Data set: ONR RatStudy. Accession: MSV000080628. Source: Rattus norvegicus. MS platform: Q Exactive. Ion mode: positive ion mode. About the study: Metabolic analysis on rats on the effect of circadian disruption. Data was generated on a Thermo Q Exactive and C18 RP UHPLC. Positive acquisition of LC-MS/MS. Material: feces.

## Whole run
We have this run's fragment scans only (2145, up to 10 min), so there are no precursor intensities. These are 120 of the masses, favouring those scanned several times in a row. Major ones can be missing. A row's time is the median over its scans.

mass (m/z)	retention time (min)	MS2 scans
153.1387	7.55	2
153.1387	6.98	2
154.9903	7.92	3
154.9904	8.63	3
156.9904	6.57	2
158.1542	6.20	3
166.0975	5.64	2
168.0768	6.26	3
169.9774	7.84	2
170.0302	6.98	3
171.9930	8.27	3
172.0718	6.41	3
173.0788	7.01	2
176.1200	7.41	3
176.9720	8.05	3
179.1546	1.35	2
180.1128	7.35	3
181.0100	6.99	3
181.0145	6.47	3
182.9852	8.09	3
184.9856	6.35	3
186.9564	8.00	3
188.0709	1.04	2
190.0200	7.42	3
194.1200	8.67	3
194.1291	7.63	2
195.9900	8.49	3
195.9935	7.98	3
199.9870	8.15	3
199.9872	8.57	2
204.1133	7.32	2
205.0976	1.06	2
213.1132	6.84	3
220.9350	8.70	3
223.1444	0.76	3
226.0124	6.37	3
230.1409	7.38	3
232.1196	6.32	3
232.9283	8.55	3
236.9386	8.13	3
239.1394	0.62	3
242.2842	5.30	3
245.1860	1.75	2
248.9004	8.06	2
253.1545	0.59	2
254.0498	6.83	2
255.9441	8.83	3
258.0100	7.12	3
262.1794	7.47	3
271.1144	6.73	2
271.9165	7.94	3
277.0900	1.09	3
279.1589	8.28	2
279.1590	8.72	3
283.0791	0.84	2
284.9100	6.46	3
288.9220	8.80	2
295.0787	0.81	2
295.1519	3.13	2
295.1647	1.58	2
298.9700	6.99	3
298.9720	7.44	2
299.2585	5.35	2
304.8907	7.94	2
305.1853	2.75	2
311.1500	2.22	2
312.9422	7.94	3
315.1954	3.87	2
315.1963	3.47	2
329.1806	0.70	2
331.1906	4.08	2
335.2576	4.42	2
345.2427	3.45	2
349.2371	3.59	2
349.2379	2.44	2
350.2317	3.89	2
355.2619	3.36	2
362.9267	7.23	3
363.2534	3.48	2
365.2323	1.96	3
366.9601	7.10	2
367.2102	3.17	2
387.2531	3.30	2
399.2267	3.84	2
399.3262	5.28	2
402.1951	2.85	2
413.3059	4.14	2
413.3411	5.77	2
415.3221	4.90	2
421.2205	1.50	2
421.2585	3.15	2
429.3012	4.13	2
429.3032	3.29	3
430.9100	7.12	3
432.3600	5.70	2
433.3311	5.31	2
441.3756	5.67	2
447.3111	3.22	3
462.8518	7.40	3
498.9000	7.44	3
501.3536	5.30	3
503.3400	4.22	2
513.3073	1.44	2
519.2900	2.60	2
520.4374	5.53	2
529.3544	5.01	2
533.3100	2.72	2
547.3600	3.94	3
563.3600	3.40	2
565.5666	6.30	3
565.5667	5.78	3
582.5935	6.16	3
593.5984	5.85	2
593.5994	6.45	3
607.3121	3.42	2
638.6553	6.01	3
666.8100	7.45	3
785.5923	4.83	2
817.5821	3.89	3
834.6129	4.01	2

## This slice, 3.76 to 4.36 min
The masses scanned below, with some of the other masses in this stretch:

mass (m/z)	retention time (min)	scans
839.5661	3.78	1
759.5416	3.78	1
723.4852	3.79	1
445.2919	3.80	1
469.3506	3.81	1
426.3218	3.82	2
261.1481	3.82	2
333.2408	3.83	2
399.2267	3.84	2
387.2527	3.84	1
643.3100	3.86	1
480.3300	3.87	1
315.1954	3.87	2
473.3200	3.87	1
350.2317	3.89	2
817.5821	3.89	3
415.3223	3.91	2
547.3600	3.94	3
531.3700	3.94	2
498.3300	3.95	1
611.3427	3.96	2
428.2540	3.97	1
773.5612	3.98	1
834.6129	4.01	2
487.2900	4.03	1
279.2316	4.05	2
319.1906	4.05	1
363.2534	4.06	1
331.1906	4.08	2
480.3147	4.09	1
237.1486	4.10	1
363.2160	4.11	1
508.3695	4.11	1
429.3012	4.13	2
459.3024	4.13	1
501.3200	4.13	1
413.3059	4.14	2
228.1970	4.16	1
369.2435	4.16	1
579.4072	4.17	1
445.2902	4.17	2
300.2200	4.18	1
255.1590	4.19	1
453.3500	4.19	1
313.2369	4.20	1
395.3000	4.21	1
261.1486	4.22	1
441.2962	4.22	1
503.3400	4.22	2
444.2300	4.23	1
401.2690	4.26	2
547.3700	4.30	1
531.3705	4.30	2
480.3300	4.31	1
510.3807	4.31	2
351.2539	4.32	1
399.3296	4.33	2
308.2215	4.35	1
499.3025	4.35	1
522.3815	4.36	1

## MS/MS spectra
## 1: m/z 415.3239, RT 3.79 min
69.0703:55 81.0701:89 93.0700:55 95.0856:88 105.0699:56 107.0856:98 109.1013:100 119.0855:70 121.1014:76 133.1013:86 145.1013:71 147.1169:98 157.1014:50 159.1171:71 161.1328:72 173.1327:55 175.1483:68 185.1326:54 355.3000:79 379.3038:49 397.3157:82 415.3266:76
Precursor loses 2 H2O to 379.3038. Small ions: 173.1327 C13H17+, 161.1328 C12H17+, 159.1171 C12H15+, 157.1014 C12H13+, 147.1169 C11H15+, 145.1013 C11H13+, 133.1013 C10H13+, 119.0855 C9H11+, 109.1013 C8H13+, 107.0856 C8H11+, 105.0699 C8H9+, 95.0856 C7H11+, 93.0700 C7H9+, 81.0701 C6H9+, 69.0703 C5H9+. Formula candidates: C24H47O3S+ 0.46. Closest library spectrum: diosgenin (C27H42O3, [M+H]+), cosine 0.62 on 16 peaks; too weak to name it.

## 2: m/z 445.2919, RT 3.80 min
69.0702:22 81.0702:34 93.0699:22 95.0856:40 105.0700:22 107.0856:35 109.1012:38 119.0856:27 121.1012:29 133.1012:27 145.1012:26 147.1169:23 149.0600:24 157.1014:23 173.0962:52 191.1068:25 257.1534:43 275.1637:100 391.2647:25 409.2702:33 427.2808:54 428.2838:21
Best ion formula, uncertain: C27H41O5+. This ion alone may not settle the call. (p = 0.74).
Peak assignments:
- 391.2647 C27H35O2+ loss of 3 H2O
- 275.1637 C17H23O3+
- 257.1534 C17H21O2+
- 191.1068 C12H15O2+
- 173.0962 C12H13O+
- 157.1014 C12H13+
- 149.0600 C9H9O2+
- 147.1169 C11H15+
- 145.1012 C11H13+
- 133.1012 C10H13+
- 119.0856 C9H11+
- 109.1012 C8H13+
- 107.0856 C8H11+
- 105.0700 C8H9+
- 95.0856 C7H11+
- 93.0699 C7H9+
- 81.0702 C6H9+
- 69.0702 C5H9+

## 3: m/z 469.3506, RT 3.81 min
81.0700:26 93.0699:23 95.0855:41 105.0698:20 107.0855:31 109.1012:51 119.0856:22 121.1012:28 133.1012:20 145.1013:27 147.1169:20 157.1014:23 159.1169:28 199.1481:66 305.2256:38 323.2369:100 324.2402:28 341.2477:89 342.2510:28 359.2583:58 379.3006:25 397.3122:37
Ion C27H49O6+, likely [M+H]+ of C27H48O6; structure open. (p = 0.80). Class: Steroids and steroid derivatives. A better scan would help confirm this.
Peak assignments:
- 397.3122 C27H41O2+
- 379.3006 C27H39O+
- 199.1481 C15H19+
- 159.1169 C12H15+
- 157.1014 C12H13+
- 147.1169 C11H15+
- 145.1013 C11H13+
- 133.1012 C10H13+
- 119.0856 C9H11+
- 109.1012 C8H13+
- 107.0855 C8H11+
- 105.0698 C8H9+
- 95.0855 C7H11+
- 93.0699 C7H9+
- 81.0700 C6H9+

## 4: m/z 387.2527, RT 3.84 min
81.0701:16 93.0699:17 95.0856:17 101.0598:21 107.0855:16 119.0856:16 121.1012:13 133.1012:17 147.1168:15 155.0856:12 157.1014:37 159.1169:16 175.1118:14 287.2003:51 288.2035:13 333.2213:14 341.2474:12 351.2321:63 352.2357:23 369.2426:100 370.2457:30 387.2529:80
Level 3: related to the [M+H-H2O]+ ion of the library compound, CC(CCC(=O)O)C1CCC2C3C(=O)CC4CC(=O)CCC4(C)C3CCC12C, with +O (+15.9949 Da). Ion formula C24H35O4+. Treat the relationship as a lead only.
Peak assignments:
- 387.2529 C24H35O4+ (precursor)
- 369.2426 C24H33O3+ loss of H2O
- 351.2321 C24H31O2+ loss of 2 H2O
- 333.2213 C24H29O+ loss of 3 H2O
- 175.1118 C12H15O+
- 159.1169 C12H15+
- 157.1014 C12H13+
- 155.0856 C12H11+
- 147.1168 C11H15+
- 133.1012 C10H13+
- 119.0856 C9H11+
- 107.0855 C8H11+

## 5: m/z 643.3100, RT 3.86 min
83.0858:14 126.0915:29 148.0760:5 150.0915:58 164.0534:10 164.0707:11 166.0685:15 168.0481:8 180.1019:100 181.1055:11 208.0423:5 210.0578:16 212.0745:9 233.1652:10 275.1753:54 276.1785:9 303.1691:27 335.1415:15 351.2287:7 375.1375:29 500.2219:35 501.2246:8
Best ion formula, uncertain: C34H44N4NaO7+. This ion alone may not settle the call. (p = 0.55).
Peak assignments:
- 375.1375 C25H20NaO2+
- 275.1753 C16H23N2O2+
- 233.1652 C14H21N2O+
- 208.0423 C4H11NNaO7+
- 180.1019 C10H14NO2+
- 164.0707 C9H10NO2+
- 150.0915 C9H12NO+
- 148.0760 C9H10NO+
- 126.0915 C7H12NO+
- 83.0858 C6H11+

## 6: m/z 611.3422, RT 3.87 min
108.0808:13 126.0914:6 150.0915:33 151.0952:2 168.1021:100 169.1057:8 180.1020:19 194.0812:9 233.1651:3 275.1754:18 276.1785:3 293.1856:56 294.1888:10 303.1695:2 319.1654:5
Best ion formula, uncertain: C33H47N4O7+. (p = 0.85). Class: Tetrapyrroles and derivatives.
Peak assignments:
- 319.1654 C17H23N2O4+
- 293.1856 C16H25N2O3+
- 275.1754 C16H23N2O2+
- 194.0812 C10H12NO3+
- 180.1020 C10H14NO2+
- 168.1021 C9H14NO2+
- 150.0915 C9H12NO+
- 126.0914 C7H12NO+
- 108.0808 C7H10N+

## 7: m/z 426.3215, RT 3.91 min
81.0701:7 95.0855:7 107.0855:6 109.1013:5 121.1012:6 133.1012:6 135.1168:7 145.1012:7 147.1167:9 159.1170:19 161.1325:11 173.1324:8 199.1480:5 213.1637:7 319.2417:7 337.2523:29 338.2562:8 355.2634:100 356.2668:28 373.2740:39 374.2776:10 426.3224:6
Level 3: C24H40O5 | [M+NH4]+ | cholic acid or isomer | CC(CCC(=O)O)C1CCC2C3C(O)CC4CC(O)CCC4(C)C3CC(O)C12C. Class: Lipids and lipid-like molecules / Steroids and steroid derivatives.
Peak assignments:
- 426.3224 C24H44NO5+ (precursor)
- 373.2740 C24H37O3+ loss of 2 H2O + NH3
- 355.2634 C24H35O2+
- 337.2523 C24H33O+
- 213.1637 C16H21+
- 199.1480 C15H19+
- 173.1324 C13H17+
- 161.1325 C12H17+
- 159.1170 C12H15+
- 147.1167 C11H15+
- 145.1012 C11H13+
- 135.1168 C10H15+
- 133.1012 C10H13+
- 109.1013 C8H13+
- 107.0855 C8H11+
- 95.0855 C7H11+
- 81.0701 C6H9+

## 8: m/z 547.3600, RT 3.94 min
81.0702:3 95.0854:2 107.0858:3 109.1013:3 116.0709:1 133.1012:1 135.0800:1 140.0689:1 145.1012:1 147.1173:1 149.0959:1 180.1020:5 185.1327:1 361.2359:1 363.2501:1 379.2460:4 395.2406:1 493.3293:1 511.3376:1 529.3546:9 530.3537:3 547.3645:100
Best ion formula, uncertain: C30H52NaO7+. (p = 0.56).
Peak assignments:
- 547.3645 C30H52NaO7+ (precursor)
- 363.2501 C20H36NaO4+
- 185.1327 C14H17+
- 149.0959 C10H13O+
- 147.1173 C11H15+
- 145.1012 C11H13+
- 135.0800 C9H11O+
- 133.1012 C10H13+
- 109.1013 C8H13+
- 107.0858 C8H11+
- 95.0854 C7H11+
- 81.0702 C6H9+

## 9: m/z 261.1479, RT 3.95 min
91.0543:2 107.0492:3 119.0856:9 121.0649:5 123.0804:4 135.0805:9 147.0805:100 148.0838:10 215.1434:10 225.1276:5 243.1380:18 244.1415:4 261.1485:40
Level 3: related to the [M+H]+ ion of 5-Methylmellein, Cc1ccc(O)c2c1CC(C)OC2=O, with +C5H8 (+68.0626 Da). Likely C16H20O3, observed as [M+H]+. The link is tentative.
Peak assignments:
- 261.1485 C16H21O3+ (precursor)
- 243.1380 C16H19O2+ loss of H2O
- 215.1434 C15H19O+ loss of CH2O2
- 147.0805 C10H11O+
- 123.0804 C8H11O+
- 119.0856 C9H11+
- 107.0492 C7H7O+
- 91.0543 C7H7+

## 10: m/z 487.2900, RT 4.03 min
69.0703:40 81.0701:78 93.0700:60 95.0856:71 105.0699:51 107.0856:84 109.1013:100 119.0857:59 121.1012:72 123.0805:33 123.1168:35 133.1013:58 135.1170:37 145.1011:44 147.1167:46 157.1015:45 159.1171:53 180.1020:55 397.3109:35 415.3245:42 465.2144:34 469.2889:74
Level 4: C25H42O9 | [M+H]+.
Peak assignments:
- 159.1171 C12H15+
- 157.1015 C12H13+
- 147.1167 C11H15+
- 145.1011 C11H13+
- 135.1170 C10H15+
- 133.1013 C10H13+
- 123.1168 C9H15+
- 123.0805 C8H11O+
- 119.0857 C9H11+
- 109.1013 C8H13+
- 107.0856 C8H11+
- 105.0699 C8H9+
- 95.0856 C7H11+
- 93.0700 C7H9+
- 81.0701 C6H9+
- 69.0703 C5H9+

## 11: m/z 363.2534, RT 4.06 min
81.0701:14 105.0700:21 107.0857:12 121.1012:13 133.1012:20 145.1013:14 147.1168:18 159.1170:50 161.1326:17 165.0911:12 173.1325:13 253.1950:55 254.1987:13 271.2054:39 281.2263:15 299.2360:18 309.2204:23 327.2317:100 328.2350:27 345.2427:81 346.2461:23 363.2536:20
Composition C22H35O4+; not identified further. (p = 1.00). Class: Steroids and steroid derivatives.
Peak assignments:
- 363.2536 C22H35O4+ (precursor)
- 345.2427 C22H33O3+ loss of H2O
- 327.2317 C22H31O2+ loss of 2 H2O
- 309.2204 C22H29O+ loss of 3 H2O
- 299.2360 C21H31O+ loss of CH2O2 + H2O
- 281.2263 C21H29+
- 271.2054 C19H27O+ loss of C3H8O3
- 253.1950 C19H25+
- 173.1325 C13H17+
- 165.0911 C10H13O2+
- 161.1326 C12H17+
- 159.1170 C12H15+
- 147.1168 C11H15+
- 145.1013 C11H13+
- 133.1012 C10H13+
- 107.0857 C8H11+
- 105.0700 C8H9+
- 81.0701 C6H9+

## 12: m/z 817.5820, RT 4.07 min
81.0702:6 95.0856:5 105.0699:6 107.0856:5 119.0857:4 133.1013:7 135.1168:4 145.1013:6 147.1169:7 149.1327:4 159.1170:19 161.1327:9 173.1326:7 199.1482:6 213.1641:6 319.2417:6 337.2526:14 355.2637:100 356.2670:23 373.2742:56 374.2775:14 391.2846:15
Appears at about the same time as scan 7, and together they fit one molecule, C24H40O5, as [M+NH4]+ there and [2M+H]+ here. The ion is then C48H81O10+.
Peak assignments:
- 391.2846 C24H39O4+
- 373.2742 C24H37O3+
- 355.2637 C24H35O2+
- 337.2526 C24H33O+
- 319.2417 C24H31+
- 213.1641 C16H21+
- 199.1482 C15H19+
- 173.1326 C13H17+
- 161.1327 C12H17+
- 159.1170 C12H15+
- 147.1169 C11H15+
- 145.1013 C11H13+
- 133.1013 C10H13+
- 107.0856 C8H11+
- 105.0699 C8H9+
- 95.0856 C7H11+
- 81.0702 C6H9+

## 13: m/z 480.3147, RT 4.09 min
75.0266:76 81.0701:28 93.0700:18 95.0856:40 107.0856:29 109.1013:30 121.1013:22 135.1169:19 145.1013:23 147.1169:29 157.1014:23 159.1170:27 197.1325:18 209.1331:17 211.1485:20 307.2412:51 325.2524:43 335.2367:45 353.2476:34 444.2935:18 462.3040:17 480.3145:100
Ion C27H46NO4S+, likely [M+H]+ of C27H45NO4S; structure open. (p = 0.96). Class: Steroids and steroid derivatives.
Possible structures for C27H45NO4S [M+H]+ (probability):
- 0.11 CSCCNC(=O)C=CC(C)C1CCC2C3C(O)C(O)C4CC(O)CCC4(C)C3CCC12C (in silico)
- 0.04 CSCCNC(=O)CC=C(C)C1CCC2C3C(O)CC4CC(O)CCC4(C)C3CC(O)C12C (in silico)
- 0.85 none of these
Peak assignments:
- 480.3145 C27H46NO4S+ (precursor)
- 462.3040 C27H44NO3S+ loss of H2O
- 444.2935 C27H42NO2S+ loss of 2 H2O
- 353.2476 C24H33O2+
- 335.2367 C24H31O+
- 325.2524 C23H33O+
- 211.1485 C16H19+
- 209.1331 C16H17+
- 197.1325 C15H17+
- 159.1170 C12H15+
- 157.1014 C12H13+
- 147.1169 C11H15+
- 145.1013 C11H13+
- 135.1169 C10H15+
- 109.1013 C8H13+
- 107.0856 C8H11+
- 95.0856 C7H11+
- 93.0700 C7H9+
- 81.0701 C6H9+
- 75.0266 C3H7S+

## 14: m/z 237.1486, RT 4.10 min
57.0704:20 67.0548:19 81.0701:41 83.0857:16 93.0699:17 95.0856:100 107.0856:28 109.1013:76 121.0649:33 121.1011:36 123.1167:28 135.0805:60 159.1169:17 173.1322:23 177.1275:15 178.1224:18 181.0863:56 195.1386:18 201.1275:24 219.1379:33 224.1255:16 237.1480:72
Composition C14H21O3+; not identified further. (p = 0.99).
Peak assignments:
- 237.1480 C14H21O3+ (precursor)
- 219.1379 C14H19O2+ loss of H2O
- 201.1275 C14H17O+ loss of 2 H2O
- 195.1386 C12H19O2+ loss of C2H2O
- 181.0863 C10H13O3+ loss of C4H8
- 177.1275 C12H17O+ loss of C2H4O2
- 173.1322 C13H17+ loss of CH2O2 + H2O
- 159.1169 C12H15+ loss of C2H6O3
- 135.0805 C9H11O+
- 123.1167 C9H15+
- 121.0649 C8H9O+
- 109.1013 C8H13+
- 107.0856 C8H11+
- 95.0856 C7H11+
- 93.0699 C7H9+
- 83.0857 C6H11+
- 81.0701 C6H9+
- 67.0548 C5H7+
- 57.0704 C4H9+

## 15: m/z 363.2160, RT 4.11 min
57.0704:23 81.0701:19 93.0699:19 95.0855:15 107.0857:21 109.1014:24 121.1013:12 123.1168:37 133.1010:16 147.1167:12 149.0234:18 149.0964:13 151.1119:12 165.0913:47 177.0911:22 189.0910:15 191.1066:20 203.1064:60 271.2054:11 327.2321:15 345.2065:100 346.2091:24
Ion C21H31O5+, likely [M+H]+ of C21H30O5; structure open. (p = 0.80).
Peak assignments:
- 345.2065 C21H29O4+ loss of H2O
- 271.2054 C19H27O+ loss of C2H4O4
- 203.1064 C13H15O2+
- 191.1066 C12H15O2+
- 189.0910 C12H13O2+
- 177.0911 C11H13O2+
- 165.0913 C10H13O2+
- 151.1119 C10H15O+
- 149.0964 C10H13O+
- 149.0234 C8H5O3+
- 147.1167 C11H15+
- 133.1010 C10H13+
- 123.1168 C9H15+
- 109.1014 C8H13+
- 107.0857 C8H11+
- 95.0855 C7H11+
- 93.0699 C7H9+
- 81.0701 C6H9+
- 57.0704 C4H9+

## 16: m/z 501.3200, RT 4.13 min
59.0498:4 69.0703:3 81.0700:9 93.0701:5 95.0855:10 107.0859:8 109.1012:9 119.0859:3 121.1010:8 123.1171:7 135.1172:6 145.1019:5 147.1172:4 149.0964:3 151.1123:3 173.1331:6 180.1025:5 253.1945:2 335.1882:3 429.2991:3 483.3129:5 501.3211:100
Composition C30H45O6+; not identified further. (p = 0.99).
Peak assignments:
- 501.3211 C30H45O6+ (precursor)
- 483.3129 C30H43O5+ loss of H2O
- 429.2991 C27H41O4+ loss of C3H4O2
- 253.1945 C19H25+
- 173.1331 C13H17+
- 151.1123 C10H15O+
- 149.0964 C10H13O+
- 147.1172 C11H15+
- 145.1019 C11H13+
- 135.1172 C10H15+
- 123.1171 C9H15+
- 119.0859 C9H11+
- 109.1012 C8H13+
- 107.0859 C8H11+
- 95.0855 C7H11+
- 93.0701 C7H9+
- 81.0700 C6H9+
- 69.0703 C5H9+
- 59.0498 C3H7O+

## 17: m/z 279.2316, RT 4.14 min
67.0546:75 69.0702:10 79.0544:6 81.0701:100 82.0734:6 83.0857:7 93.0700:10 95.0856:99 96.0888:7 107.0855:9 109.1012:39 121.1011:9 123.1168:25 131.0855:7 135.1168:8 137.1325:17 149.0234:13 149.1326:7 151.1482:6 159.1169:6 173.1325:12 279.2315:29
Composition C18H31O2+; not identified further. (p = 1.00). Class: Fatty Acyls.
Peak assignments:
- 279.2315 C18H31O2+ (precursor)
- 151.1482 C11H19+
- 149.1326 C11H17+
- 137.1325 C10H17+
- 135.1168 C10H15+
- 131.0855 C10H11+
- 123.1168 C9H15+
- 109.1012 C8H13+
- 107.0855 C8H11+
- 95.0856 C7H11+
- 93.0700 C7H9+
- 83.0857 C6H11+
- 81.0701 C6H9+
- 79.0544 C6H7+
- 69.0702 C5H9+
- 67.0546 C5H7+

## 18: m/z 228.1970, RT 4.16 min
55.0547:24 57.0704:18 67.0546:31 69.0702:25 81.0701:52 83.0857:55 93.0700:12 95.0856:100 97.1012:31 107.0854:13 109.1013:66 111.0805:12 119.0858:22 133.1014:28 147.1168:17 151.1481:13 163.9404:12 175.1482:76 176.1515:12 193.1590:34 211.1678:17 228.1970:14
Composition C13H26NO2+; not identified further. (p = 1.00). Class: Fatty Acyls.
Peak assignments:
- 228.1970 C13H26NO2+ (precursor)
- 193.1590 C13H21O+ loss of H2O + NH3
- 175.1482 C13H19+ loss of 2 H2O + NH3
- 151.1481 C11H19+ loss of C2H7NO2
- 147.1168 C11H15+
- 133.1014 C10H13+
- 119.0858 C9H11+
- 111.0805 C7H11O+
- 109.1013 C8H13+
- 107.0854 C8H11+
- 97.1012 C7H13+
- 95.0856 C7H11+
- 93.0700 C7H9+
- 83.0857 C6H11+
- 81.0701 C6H9+
- 69.0702 C5H9+
- 67.0546 C5H7+
- 57.0704 C4H9+
- 55.0547 C4H7+

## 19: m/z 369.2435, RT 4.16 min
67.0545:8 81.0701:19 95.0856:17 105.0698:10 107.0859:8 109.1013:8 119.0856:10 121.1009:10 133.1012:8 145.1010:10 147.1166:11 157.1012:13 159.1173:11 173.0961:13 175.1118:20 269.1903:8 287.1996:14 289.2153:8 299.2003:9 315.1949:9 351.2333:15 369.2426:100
Best ion formula, uncertain: C24H33O3+. (p = 0.79).
Peak assignments:
- 369.2426 C24H33O3+ (precursor)
- 351.2333 C24H31O2+ loss of H2O
- 315.1949 C20H27O3+ loss of C4H6
- 299.2003 C20H27O2+ loss of C4H6O
- 289.2153 C19H29O2+ loss of C5H4O
- 287.1996 C19H27O2+ loss of C5H6O
- 269.1903 C19H25O+
- 175.1118 C12H15O+
- 173.0961 C12H13O+
- 159.1173 C12H15+
- 157.1012 C12H13+
- 147.1166 C11H15+
- 145.1010 C11H13+
- 133.1012 C10H13+
- 119.0856 C9H11+
- 109.1013 C8H13+
- 107.0859 C8H11+
- 105.0698 C8H9+
- 95.0856 C7H11+
- 81.0701 C6H9+
- 67.0545 C5H7+

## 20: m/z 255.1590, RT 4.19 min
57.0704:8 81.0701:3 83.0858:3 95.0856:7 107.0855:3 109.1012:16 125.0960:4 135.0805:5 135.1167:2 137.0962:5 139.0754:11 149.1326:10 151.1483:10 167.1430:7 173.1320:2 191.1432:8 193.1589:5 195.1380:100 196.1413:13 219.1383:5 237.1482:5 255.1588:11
Composition C14H23O4+; not identified further. (p = 0.99).
Peak assignments:
- 255.1588 C14H23O4+ (precursor)
- 237.1482 C14H21O3+ loss of H2O
- 219.1383 C14H19O2+ loss of 2 H2O
- 195.1380 C12H19O2+ loss of C2H4O2
- 193.1589 C13H21O+ loss of CH2O3
- 191.1432 C13H19O+ loss of CH2O2 + H2O
- 167.1430 C11H19O+ loss of C3H4O3
- 151.1483 C11H19+
- 149.1326 C11H17+
- 139.0754 C8H11O2+
- 137.0962 C9H13O+
- 135.0805 C9H11O+
- 125.0960 C8H13O+
- 109.1012 C8H13+
- 95.0856 C7H11+
- 57.0704 C4H9+

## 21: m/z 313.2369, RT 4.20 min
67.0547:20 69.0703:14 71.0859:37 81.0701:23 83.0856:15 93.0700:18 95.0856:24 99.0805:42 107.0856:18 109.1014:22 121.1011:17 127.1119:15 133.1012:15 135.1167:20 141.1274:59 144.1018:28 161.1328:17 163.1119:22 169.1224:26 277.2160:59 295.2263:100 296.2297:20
Composition C18H33O4+; not identified further. (p = 1.00).
Peak assignments:
- 295.2263 C18H31O3+ loss of H2O
- 277.2160 C18H29O2+ loss of 2 H2O
- 169.1224 C10H17O2+
- 163.1119 C11H15O+
- 161.1328 C12H17+
- 141.1274 C9H17O+
- 135.1167 C10H15+
- 133.1012 C10H13+
- 127.1119 C8H15O+
- 109.1014 C8H13+
- 107.0856 C8H11+
- 99.0805 C6H11O+
- 95.0856 C7H11+
- 93.0700 C7H9+
- 83.0856 C6H11+
- 81.0701 C6H9+
- 71.0859 C5H11+
- 69.0703 C5H9+
- 67.0547 C5H7+

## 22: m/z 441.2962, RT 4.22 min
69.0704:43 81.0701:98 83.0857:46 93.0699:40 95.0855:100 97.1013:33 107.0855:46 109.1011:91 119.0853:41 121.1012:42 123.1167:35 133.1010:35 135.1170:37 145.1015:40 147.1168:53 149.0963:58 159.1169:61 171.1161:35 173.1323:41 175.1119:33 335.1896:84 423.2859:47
Composition C28H41O4+; not identified further. (p = 0.94).
Peak assignments:
- 175.1119 C12H15O+
- 173.1323 C13H17+
- 171.1161 C13H15+
- 159.1169 C12H15+
- 149.0963 C10H13O+
- 147.1168 C11H15+
- 145.1015 C11H13+
- 135.1170 C10H15+
- 133.1010 C10H13+
- 123.1167 C9H15+
- 119.0853 C9H11+
- 109.1011 C8H13+
- 107.0855 C8H11+
- 97.1013 C7H13+
- 95.0855 C7H11+
- 93.0699 C7H9+
- 83.0857 C6H11+
- 81.0701 C6H9+
- 69.0704 C5H9+

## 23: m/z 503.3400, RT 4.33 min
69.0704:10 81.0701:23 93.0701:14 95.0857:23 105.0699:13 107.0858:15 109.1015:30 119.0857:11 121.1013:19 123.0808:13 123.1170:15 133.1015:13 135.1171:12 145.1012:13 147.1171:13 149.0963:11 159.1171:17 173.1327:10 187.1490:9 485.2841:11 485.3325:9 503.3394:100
Composition C30H47O6+; not identified further. (p = 0.99).
Peak assignments:
- 503.3394 C30H47O6+ (precursor)
- 187.1490 C14H19+
- 173.1327 C13H17+
- 159.1171 C12H15+
- 149.0963 C10H13O+
- 147.1171 C11H15+
- 145.1012 C11H13+
- 135.1171 C10H15+
- 133.1015 C10H13+
- 123.1170 C9H15+
- 123.0808 C8H11O+
- 119.0857 C9H11+
- 109.1015 C8H13+
- 107.0858 C8H11+
- 105.0699 C8H9+
- 95.0857 C7H11+
- 93.0701 C7H9+
- 81.0701 C6H9+
- 69.0704 C5H9+

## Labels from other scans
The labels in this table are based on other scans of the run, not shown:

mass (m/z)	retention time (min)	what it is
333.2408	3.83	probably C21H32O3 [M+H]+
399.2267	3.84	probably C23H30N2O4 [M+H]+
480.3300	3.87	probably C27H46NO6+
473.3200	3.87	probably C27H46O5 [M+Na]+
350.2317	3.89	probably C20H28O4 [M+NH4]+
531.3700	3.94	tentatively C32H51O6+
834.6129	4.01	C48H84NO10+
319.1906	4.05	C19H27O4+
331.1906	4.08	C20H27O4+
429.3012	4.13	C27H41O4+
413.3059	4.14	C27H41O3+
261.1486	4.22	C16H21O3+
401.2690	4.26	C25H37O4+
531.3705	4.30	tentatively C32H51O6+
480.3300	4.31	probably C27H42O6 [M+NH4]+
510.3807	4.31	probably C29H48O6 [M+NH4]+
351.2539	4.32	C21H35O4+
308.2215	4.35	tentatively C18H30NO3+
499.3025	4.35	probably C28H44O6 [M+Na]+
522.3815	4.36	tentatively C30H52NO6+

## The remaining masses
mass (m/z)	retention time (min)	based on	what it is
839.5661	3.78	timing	probably [2M+Na]+ of the molecule that gives 426.3218 (tentatively cholic acid or an isomer)
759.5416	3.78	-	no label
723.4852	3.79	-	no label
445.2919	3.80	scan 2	tentatively C27H41O5+
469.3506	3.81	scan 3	probably C27H48O6 [M+H]+
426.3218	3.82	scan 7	tentatively cholic acid or an isomer, C24H40O5 [M+NH4]+
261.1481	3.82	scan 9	probably C16H20O3 [M+H]+
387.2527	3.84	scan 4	C24H35O4+
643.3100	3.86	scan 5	tentatively C34H44N4NaO7+
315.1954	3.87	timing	probably [M+H-H2O]+ of the molecule that gives 350.2317 (C20H28O4)
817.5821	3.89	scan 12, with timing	probably [2M+H]+ of the molecule that gives 426.3218 (tentatively cholic acid or an isomer)
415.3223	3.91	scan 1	no label
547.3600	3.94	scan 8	tentatively C30H52NaO7+
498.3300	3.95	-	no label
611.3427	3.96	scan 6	tentatively C33H47N4O7+
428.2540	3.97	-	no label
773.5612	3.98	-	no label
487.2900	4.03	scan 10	probably C25H42O9 [M+H]+
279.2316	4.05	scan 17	C18H31O2+
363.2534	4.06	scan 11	C22H35O4+
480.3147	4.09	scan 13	probably C27H45NO4S [M+H]+
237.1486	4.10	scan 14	C14H21O3+
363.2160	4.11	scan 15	probably C21H30O5 [M+H]+
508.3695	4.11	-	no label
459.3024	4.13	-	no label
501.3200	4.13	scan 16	C30H45O6+
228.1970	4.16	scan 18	C13H26NO2+
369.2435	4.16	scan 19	tentatively C24H33O3+
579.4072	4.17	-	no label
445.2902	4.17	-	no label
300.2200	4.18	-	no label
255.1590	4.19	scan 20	C14H23O4+
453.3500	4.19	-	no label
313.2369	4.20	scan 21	C18H33O4+
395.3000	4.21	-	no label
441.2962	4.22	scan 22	C28H41O4+
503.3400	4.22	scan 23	C30H47O6+
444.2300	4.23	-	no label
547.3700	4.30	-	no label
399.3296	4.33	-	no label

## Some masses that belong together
- At 3.82 min, 3 masses probably come from one molecule, tentatively cholic acid or an isomer (C24H40O5): 426.3218 [M+NH4]+, 817.5821 [2M+H]+ and 839.5661 [2M+Na]+.
- At 3.89 min, 2 masses probably come from one molecule, C20H28O4: 350.2317 [M+NH4]+ and 315.1954 [M+H-H2O]+.